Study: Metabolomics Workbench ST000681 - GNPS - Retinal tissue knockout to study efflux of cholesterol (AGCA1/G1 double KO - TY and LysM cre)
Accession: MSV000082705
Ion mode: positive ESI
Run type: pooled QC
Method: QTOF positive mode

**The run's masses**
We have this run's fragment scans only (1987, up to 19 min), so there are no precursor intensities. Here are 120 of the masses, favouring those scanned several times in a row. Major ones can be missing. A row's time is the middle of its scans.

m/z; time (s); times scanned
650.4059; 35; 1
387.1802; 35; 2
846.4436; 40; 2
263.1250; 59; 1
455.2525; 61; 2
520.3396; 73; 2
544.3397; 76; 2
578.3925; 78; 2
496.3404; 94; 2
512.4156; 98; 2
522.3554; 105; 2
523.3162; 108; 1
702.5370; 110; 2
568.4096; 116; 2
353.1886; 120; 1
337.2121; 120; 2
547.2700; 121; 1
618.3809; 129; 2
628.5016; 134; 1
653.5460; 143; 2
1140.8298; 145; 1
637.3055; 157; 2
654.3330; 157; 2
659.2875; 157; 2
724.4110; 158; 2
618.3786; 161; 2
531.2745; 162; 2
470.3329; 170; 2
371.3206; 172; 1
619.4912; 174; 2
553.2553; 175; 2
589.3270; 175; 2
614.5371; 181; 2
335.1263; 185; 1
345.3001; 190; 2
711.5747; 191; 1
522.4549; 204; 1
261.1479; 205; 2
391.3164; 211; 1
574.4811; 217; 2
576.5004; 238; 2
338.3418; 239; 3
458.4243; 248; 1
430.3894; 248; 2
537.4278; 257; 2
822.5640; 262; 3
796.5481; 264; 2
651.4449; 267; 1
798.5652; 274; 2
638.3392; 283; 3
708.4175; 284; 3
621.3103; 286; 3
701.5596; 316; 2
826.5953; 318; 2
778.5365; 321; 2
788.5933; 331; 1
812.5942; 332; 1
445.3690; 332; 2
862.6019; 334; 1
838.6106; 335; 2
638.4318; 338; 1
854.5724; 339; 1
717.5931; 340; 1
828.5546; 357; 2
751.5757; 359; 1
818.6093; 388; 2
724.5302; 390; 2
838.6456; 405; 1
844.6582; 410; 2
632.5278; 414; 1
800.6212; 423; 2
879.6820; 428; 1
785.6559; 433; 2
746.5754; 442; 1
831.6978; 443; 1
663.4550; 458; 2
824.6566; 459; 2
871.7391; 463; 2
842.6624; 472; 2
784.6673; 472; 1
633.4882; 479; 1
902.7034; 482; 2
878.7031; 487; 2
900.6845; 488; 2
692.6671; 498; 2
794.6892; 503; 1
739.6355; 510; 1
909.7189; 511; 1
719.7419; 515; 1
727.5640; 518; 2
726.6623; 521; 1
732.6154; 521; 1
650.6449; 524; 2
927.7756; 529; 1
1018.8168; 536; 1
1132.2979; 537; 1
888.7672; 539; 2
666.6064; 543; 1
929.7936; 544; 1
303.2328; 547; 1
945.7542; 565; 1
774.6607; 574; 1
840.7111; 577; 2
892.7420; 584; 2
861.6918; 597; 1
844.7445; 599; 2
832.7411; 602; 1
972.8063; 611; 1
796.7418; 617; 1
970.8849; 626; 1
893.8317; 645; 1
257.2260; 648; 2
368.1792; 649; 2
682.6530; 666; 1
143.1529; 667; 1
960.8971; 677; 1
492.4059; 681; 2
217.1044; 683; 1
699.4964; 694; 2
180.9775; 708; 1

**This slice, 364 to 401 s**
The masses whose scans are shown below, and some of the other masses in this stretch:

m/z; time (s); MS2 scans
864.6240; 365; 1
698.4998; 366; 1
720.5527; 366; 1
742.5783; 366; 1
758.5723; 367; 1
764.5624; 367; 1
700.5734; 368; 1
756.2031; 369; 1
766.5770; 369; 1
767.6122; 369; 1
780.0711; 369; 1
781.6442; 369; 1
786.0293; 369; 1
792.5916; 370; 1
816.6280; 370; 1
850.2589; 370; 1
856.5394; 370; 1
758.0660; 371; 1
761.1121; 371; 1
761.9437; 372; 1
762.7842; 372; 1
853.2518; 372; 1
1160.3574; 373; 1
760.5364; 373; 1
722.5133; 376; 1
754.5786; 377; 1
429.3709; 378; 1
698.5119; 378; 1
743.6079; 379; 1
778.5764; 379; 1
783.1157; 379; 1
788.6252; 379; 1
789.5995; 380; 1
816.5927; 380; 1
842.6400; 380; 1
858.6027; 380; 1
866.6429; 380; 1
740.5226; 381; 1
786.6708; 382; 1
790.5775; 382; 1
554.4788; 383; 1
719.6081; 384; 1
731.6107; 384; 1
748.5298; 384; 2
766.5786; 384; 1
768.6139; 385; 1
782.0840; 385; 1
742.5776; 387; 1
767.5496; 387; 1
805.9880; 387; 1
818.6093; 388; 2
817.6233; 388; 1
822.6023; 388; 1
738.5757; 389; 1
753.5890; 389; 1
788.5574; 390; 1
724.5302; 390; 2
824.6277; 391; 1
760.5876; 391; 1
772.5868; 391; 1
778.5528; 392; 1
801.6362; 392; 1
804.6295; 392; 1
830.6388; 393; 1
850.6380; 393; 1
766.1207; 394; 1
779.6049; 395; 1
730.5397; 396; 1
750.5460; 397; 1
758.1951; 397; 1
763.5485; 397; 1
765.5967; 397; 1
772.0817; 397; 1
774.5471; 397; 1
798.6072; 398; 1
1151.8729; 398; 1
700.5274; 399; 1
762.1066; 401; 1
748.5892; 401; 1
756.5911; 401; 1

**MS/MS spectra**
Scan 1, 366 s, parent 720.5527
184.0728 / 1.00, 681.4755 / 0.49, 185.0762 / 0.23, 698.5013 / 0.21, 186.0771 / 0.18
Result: Level 3: PC 31:0 | C39H78NO8P | [M+H]+.
Peak assignments:
  184.0728 = C5H15NO4P+

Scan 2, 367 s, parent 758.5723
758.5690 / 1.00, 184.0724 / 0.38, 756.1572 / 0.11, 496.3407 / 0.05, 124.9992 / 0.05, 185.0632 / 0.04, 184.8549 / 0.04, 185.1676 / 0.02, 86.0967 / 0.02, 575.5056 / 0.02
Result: [M+H]+ of PC 34:2, C42H80NO8P (rule-based lipid annotation).
Peak assignments:
  86.0967 = C5H12N+
  124.9992 = C2H6O4P+
  184.0724 = C5H15NO4P+
  496.3407 = C24H51NO7P+
  758.5690 = C42H81NO8P+ (precursor)

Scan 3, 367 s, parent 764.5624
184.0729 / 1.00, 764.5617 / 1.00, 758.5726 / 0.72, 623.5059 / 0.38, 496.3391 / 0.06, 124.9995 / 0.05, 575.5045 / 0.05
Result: Level 3: PC O-36:6 | C44H78NO7P | [M+H]+.
Peak assignments:
  124.9995 = C2H6O4P+
  184.0729 = C5H15NO4P+
  496.3391 = C24H51NO7P+
  575.5045 = C37H67O4+
  623.5059 = C41H67O4+
  764.5617 = C44H79NO7P+ (precursor)

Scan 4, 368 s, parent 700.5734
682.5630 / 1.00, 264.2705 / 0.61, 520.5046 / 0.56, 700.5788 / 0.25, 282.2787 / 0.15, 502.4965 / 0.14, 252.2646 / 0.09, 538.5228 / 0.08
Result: [M+H]+ of HexCer 18:1;O2/16:0, C40H77NO8 (rule-based lipid annotation).
Peak assignments:
  282.2787 = C18H36NO+
  502.4965 = C34H64NO+
  520.5046 = C34H66NO2+
  538.5228 = C34H68NO3+
  682.5630 = C40H76NO7+ (loss of H2O)
  700.5788 = C40H78NO8+ (precursor)

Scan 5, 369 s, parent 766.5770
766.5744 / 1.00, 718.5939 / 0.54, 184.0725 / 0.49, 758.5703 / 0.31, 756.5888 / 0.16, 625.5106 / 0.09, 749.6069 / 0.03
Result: [M+H]+ of PC O-36:5, C44H80NO7P (rule-based lipid annotation).
Peak assignments:
  184.0725 = C5H15NO4P+
  766.5744 = C44H81NO7P+ (precursor)

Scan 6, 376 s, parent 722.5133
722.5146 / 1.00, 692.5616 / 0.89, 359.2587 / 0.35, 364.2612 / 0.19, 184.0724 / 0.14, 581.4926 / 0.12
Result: Ion formula C41H73NO7P+; adduct and structure open.

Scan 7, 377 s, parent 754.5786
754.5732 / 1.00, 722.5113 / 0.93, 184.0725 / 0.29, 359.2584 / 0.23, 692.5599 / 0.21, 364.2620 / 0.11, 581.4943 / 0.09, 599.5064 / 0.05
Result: Best ion formula, uncertain: C43H81NO7P+.

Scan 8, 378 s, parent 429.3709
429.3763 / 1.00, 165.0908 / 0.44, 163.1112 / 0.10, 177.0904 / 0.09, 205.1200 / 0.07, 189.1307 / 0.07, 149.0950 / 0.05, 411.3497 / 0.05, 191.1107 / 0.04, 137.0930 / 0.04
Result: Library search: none. Formula candidates: C24H49N2O4+ 0.43; C29H49O2+ 0.22.

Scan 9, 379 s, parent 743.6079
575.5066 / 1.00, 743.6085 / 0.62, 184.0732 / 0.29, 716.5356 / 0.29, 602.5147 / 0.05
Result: A weak lead: SM 37:2;O2, C42H83N2O6P, [M+H]+.
Peak assignments:
  184.0732 = C5H15NO4P+
  743.6085 = C42H84N2O6P+ (precursor)

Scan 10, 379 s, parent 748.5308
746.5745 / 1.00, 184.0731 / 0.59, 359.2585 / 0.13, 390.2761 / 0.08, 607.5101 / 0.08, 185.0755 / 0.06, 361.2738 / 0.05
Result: Best ion formula, uncertain: C43H75NO7P+.

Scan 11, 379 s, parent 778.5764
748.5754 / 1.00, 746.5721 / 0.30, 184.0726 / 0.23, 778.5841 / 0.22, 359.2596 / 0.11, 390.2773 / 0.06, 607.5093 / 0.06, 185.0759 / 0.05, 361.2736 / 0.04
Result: Best ion formula, uncertain: C45H81NO7P+.

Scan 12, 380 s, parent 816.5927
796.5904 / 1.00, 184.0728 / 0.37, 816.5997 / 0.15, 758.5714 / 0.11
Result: Best ion formula, uncertain: C48H83NO7P+. This ion alone may not settle the call. Much of the strong signal is not assigned to this ion.

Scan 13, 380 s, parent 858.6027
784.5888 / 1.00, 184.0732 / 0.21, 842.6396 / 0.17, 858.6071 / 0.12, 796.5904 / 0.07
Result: Best ion formula, uncertain: C50H85NO8P+. This scan alone may not settle the call.

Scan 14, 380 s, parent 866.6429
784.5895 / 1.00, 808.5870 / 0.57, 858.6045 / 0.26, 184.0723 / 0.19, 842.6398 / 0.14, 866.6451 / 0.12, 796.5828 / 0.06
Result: Tentatively PPG (7), CC(O)COC(C)COC(C)COC(C)COC(C)COC(C)COC(C)CO or a related isomer (C21H44O8, [2M+NH4]+). This ion alone may not settle the call.
Peak assignments:
  796.5828 = C41H82NO13+
  866.6451 = C42H92NO16+ (precursor)

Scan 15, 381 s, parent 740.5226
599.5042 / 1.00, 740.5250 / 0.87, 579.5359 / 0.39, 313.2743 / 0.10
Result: Best ion formula, uncertain: C41H75NO8P+. Likely class: Glycerophospholipids.
Peak assignments:
  313.2743 = C19H37O3+
  579.5359 = C37H71O4+
  599.5042 = C39H67O4+
  740.5250 = C41H75NO8P+ (precursor)

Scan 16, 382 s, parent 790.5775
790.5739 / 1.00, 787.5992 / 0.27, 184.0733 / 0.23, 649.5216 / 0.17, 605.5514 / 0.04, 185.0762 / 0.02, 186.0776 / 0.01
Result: [M+H]+ of PC O-38:7, C46H80NO7P (rule-based lipid annotation).
Peak assignments:
  184.0733 = C5H15NO4P+
  605.5514 = C39H73O4+
  649.5216 = C43H69O4+
  790.5739 = C46H81NO7P+ (precursor)

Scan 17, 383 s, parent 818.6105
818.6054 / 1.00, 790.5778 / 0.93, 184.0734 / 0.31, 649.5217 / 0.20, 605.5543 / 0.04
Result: Likely formula C48H84NO7P ([M+H]+, ion C48H85NO7P+). Likely class: Glycerophospholipids.
Peak assignments:
  184.0734 = C5H15NO4P+
  649.5217 = C43H69O4+
  790.5778 = C46H81NO7P+ (loss of C2H4)
  818.6054 = C48H85NO7P+ (precursor)

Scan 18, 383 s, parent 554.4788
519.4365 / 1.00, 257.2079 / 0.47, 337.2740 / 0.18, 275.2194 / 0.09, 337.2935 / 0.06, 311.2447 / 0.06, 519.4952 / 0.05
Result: The fragments point to diacylglycerol: DG 12:0_18:2, C33H60O5, [M+NH4]+. Chain lengths come from the fragments; sn-positions and double-bond positions are open.
Peak assignments:
  275.2194 = C15H31O4+
  337.2740 = C21H37O3+
  519.4365 = C33H59O4+ (loss of H2O + NH3)

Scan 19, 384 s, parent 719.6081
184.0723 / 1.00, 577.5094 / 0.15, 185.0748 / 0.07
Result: Fragments are those of a sphingomyelin. Mass fits SM 35:0;O2, C40H83N2O6P, as [M+H]+.
Peak assignments:
  184.0723 = C5H15NO4P+

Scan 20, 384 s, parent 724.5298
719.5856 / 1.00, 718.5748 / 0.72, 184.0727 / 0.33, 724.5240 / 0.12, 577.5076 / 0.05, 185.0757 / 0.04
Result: Best ion formula, uncertain: C41H75NO7P+. Much of the strong signal is not assigned to this ion.

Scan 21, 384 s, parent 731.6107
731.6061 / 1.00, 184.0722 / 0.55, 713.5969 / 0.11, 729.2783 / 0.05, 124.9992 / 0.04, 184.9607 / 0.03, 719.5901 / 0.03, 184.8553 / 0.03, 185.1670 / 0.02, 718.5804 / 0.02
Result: Level 3: SM 36:1;O2 | C41H83N2O6P | [M+H]+. Only the total of carbons and double bonds is known.
Peak assignments:
  184.0722 = C5H15NO4P+
  713.5969 = C41H82N2O5P+ (loss of H2O)
  731.6061 = C41H84N2O6P+ (precursor)

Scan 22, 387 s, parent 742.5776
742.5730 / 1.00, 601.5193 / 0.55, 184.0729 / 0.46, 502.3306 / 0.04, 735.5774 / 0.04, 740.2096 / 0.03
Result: ether phosphatidylcholine; PC O-34:3; C42H80NO7P; [M+H]+.
Peak assignments:
  184.0729 = C5H15NO4P+
  502.3306 = C26H49NO6P+
  601.5193 = C39H69O4+
  742.5730 = C42H81NO7P+ (precursor)

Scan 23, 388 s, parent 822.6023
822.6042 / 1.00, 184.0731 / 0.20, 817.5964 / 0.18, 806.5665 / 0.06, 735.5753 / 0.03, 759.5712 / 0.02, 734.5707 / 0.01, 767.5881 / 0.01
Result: Best ion formula, uncertain: C47H85NO8P+.
Peak assignments:
  184.0731 = C5H15NO4P+
  767.5881 = C45H84O7P+ (loss of C2HNO)
  806.5665 = C46H81NO8P+ (loss of CH4)
  822.6042 = C47H85NO8P+ (precursor)

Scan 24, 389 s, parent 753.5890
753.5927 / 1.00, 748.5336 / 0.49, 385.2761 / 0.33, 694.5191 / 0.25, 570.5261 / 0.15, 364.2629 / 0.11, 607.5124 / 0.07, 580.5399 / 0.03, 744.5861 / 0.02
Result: Best ion formula, uncertain: C41H83N2NaO6P+.

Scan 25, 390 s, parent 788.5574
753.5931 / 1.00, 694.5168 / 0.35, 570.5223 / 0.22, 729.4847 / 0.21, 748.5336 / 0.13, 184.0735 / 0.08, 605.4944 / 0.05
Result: Best ion formula, uncertain: C44H80NNaO7P+. This ion alone may not settle the call.

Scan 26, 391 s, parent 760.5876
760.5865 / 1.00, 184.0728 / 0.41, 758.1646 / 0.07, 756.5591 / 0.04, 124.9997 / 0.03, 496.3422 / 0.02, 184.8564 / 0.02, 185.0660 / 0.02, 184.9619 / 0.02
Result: phosphatidylcholine; PC 34:1; C42H82NO8P; [M+H]+.
Peak assignments:
  124.9997 = C2H6O4P+
  184.0728 = C5H15NO4P+
  496.3422 = C24H51NO7P+
  760.5865 = C42H83NO8P+ (precursor)

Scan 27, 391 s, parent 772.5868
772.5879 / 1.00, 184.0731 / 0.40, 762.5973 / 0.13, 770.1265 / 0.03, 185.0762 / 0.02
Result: Ion formula C43H83NO8P+; adduct and structure open. Likely class: Glycerophospholipids.
Peak assignments:
  184.0731 = C5H15NO4P+
  772.5879 = C43H83NO8P+ (precursor)

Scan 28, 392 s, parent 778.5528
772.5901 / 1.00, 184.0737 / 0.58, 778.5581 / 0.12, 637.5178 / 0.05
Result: Best ion formula, uncertain: C43H82KNO6P+. This ion alone may not settle the call. Much of the strong signal is not assigned to this ion.

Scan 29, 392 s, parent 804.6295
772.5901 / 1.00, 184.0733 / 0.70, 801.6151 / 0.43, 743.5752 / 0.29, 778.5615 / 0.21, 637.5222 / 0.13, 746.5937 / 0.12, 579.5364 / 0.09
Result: Best ion formula, uncertain: C48H87NO6P+. This ion alone may not settle the call.

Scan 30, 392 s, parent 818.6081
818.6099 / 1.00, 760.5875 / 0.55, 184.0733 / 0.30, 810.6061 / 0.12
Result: Best ion formula, uncertain: C48H85NO7P+. This scan alone may not settle the call.

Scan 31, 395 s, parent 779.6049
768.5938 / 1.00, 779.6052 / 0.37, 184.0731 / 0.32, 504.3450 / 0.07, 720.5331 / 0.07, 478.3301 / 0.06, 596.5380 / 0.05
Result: Best ion formula, uncertain: C45H84N2O6P+. Much of the strong signal is not assigned to this ion.

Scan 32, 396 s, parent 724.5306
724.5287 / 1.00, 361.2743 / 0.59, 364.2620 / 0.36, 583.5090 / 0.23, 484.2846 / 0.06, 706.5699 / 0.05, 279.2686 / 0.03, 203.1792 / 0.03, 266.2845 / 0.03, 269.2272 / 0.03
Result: A weak lead: PE O-36:5, C41H74NO7P, [M+H]+.
Peak assignments:
  203.1792 = C15H23+
  266.2845 = C18H36N+
  269.2272 = C20H29+
  279.2686 = C19H35O+
  361.2743 = C23H37O3+
  484.2846 = C25H43NO6P+
  583.5090 = C39H67O3+
  724.5287 = C41H75NO7P+ (precursor)

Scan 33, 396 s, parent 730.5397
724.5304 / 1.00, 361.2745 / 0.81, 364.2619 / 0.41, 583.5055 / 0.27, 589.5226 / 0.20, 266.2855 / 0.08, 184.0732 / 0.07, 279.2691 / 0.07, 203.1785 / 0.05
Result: Ion formula C40H77NO8P+; adduct and structure open. Likely class: Glycerophospholipids.
Peak assignments:
  184.0732 = C5H15NO4P+
  203.1785 = C15H23+
  266.2855 = C18H36N+
  279.2691 = C19H35O+
  361.2745 = C23H37O3+
  583.5055 = C39H67O3+
  589.5226 = C38H69O4+

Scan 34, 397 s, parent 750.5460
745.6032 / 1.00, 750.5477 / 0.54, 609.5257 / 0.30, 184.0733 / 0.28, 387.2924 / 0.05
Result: Ion formula C43H77NO7P+; adduct and structure open.

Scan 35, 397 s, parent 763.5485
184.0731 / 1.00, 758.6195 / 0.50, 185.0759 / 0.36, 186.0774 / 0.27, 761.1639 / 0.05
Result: Best ion formula, uncertain: C44H77NO7P+. What was isolated is the M+1 isotope of that ion.

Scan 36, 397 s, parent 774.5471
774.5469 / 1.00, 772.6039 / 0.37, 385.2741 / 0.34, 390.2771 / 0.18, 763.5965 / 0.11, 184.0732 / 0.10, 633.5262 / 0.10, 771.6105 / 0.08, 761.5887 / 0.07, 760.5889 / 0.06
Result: Ion formula C45H77NO7P+; adduct and structure open.

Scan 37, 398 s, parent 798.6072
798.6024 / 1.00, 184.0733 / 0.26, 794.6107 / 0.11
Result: Best ion formula, uncertain: C45H85NO8P+.
Peak assignments:
  184.0733 = C5H15NO4P+
  798.6024 = C45H85NO8P+ (precursor)

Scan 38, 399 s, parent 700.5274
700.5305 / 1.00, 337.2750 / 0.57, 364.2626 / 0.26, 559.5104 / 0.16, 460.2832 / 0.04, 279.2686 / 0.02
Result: A weak lead: PE O-34:3, C39H74NO7P, [M+H]+.
Peak assignments:
  279.2686 = C19H35O+
  337.2750 = C21H37O3+
  460.2832 = C23H43NO6P+
  559.5104 = C37H67O3+
  700.5305 = C39H75NO7P+ (precursor)

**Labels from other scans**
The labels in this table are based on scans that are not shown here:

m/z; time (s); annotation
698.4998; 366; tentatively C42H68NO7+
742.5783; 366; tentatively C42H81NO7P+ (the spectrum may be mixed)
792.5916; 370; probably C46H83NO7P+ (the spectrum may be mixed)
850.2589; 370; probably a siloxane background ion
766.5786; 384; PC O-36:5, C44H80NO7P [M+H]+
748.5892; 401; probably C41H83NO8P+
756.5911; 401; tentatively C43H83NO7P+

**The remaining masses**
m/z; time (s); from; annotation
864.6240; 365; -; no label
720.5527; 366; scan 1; PC 31:0, C39H78NO8P [M+H]+
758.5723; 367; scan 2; PC 34:2, C42H80NO8P [M+H]+
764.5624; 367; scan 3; PC O-36:6, C44H78NO7P [M+H]+
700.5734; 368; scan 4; HexCer 18:1;O2/16:0, C40H77NO8 [M+H]+
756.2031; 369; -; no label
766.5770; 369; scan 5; PC O-36:5, C44H80NO7P [M+H]+
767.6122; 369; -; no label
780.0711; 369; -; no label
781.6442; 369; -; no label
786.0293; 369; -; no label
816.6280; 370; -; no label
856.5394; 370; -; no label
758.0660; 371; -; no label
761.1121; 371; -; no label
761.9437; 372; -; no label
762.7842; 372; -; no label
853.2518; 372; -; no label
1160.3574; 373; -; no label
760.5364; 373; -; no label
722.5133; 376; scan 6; probably C41H73NO7P+
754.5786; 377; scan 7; tentatively C43H81NO7P+
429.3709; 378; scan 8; no label
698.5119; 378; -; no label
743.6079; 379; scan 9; tentatively SM 37:2;O2, C42H83N2O6P [M+H]+
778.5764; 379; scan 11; tentatively C45H81NO7P+
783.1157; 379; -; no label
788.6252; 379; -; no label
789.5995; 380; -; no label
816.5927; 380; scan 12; tentatively C48H83NO7P+ (the spectrum may be mixed)
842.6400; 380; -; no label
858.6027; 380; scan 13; tentatively C50H85NO8P+
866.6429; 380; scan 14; tentatively PPG (7) or an isomer, C21H44O8 [2M+NH4]+, usually a lab contaminant
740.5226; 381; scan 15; tentatively C41H75NO8P+
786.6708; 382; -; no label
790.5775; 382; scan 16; PC O-38:7, C46H80NO7P [M+H]+
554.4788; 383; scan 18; DG 12:0_18:2, C33H60O5 [M+NH4]+
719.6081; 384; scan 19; SM 35:0;O2, C40H83N2O6P [M+H]+
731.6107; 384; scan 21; SM 36:1;O2, C41H83N2O6P [M+H]+
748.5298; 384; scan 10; tentatively C43H75NO7P+
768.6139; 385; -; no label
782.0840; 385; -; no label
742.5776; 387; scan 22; PC O-34:3, C42H80NO7P [M+H]+
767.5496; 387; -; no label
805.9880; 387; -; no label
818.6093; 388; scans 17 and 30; probably C48H84NO7P [M+H]+
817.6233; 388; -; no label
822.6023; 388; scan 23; tentatively C47H85NO8P+
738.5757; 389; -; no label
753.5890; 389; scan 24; tentatively C41H83N2NaO6P+
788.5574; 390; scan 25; tentatively C44H80NNaO7P+
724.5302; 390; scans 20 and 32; tentatively PE O-36:5, C41H74NO7P [M+H]+
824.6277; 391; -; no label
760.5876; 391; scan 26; PC 34:1, C42H82NO8P [M+H]+
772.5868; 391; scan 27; C43H83NO8P+
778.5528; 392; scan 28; tentatively C43H82KNO6P+ (the spectrum may be mixed)
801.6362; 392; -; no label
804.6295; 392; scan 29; tentatively C48H87NO6P+
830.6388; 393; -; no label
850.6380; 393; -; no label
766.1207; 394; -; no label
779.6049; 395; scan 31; tentatively C45H84N2O6P+ (the spectrum may be mixed)
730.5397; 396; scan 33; C40H77NO8P+
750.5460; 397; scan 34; probably C43H77NO7P+
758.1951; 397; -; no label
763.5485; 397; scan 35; perhaps an isotope peak of C44H77NO7P+
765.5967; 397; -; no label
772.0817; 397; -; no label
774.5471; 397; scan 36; probably C45H77NO7P+
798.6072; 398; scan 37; tentatively C45H85NO8P+
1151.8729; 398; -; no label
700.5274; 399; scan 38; tentatively PE O-34:3, C39H74NO7P [M+H]+
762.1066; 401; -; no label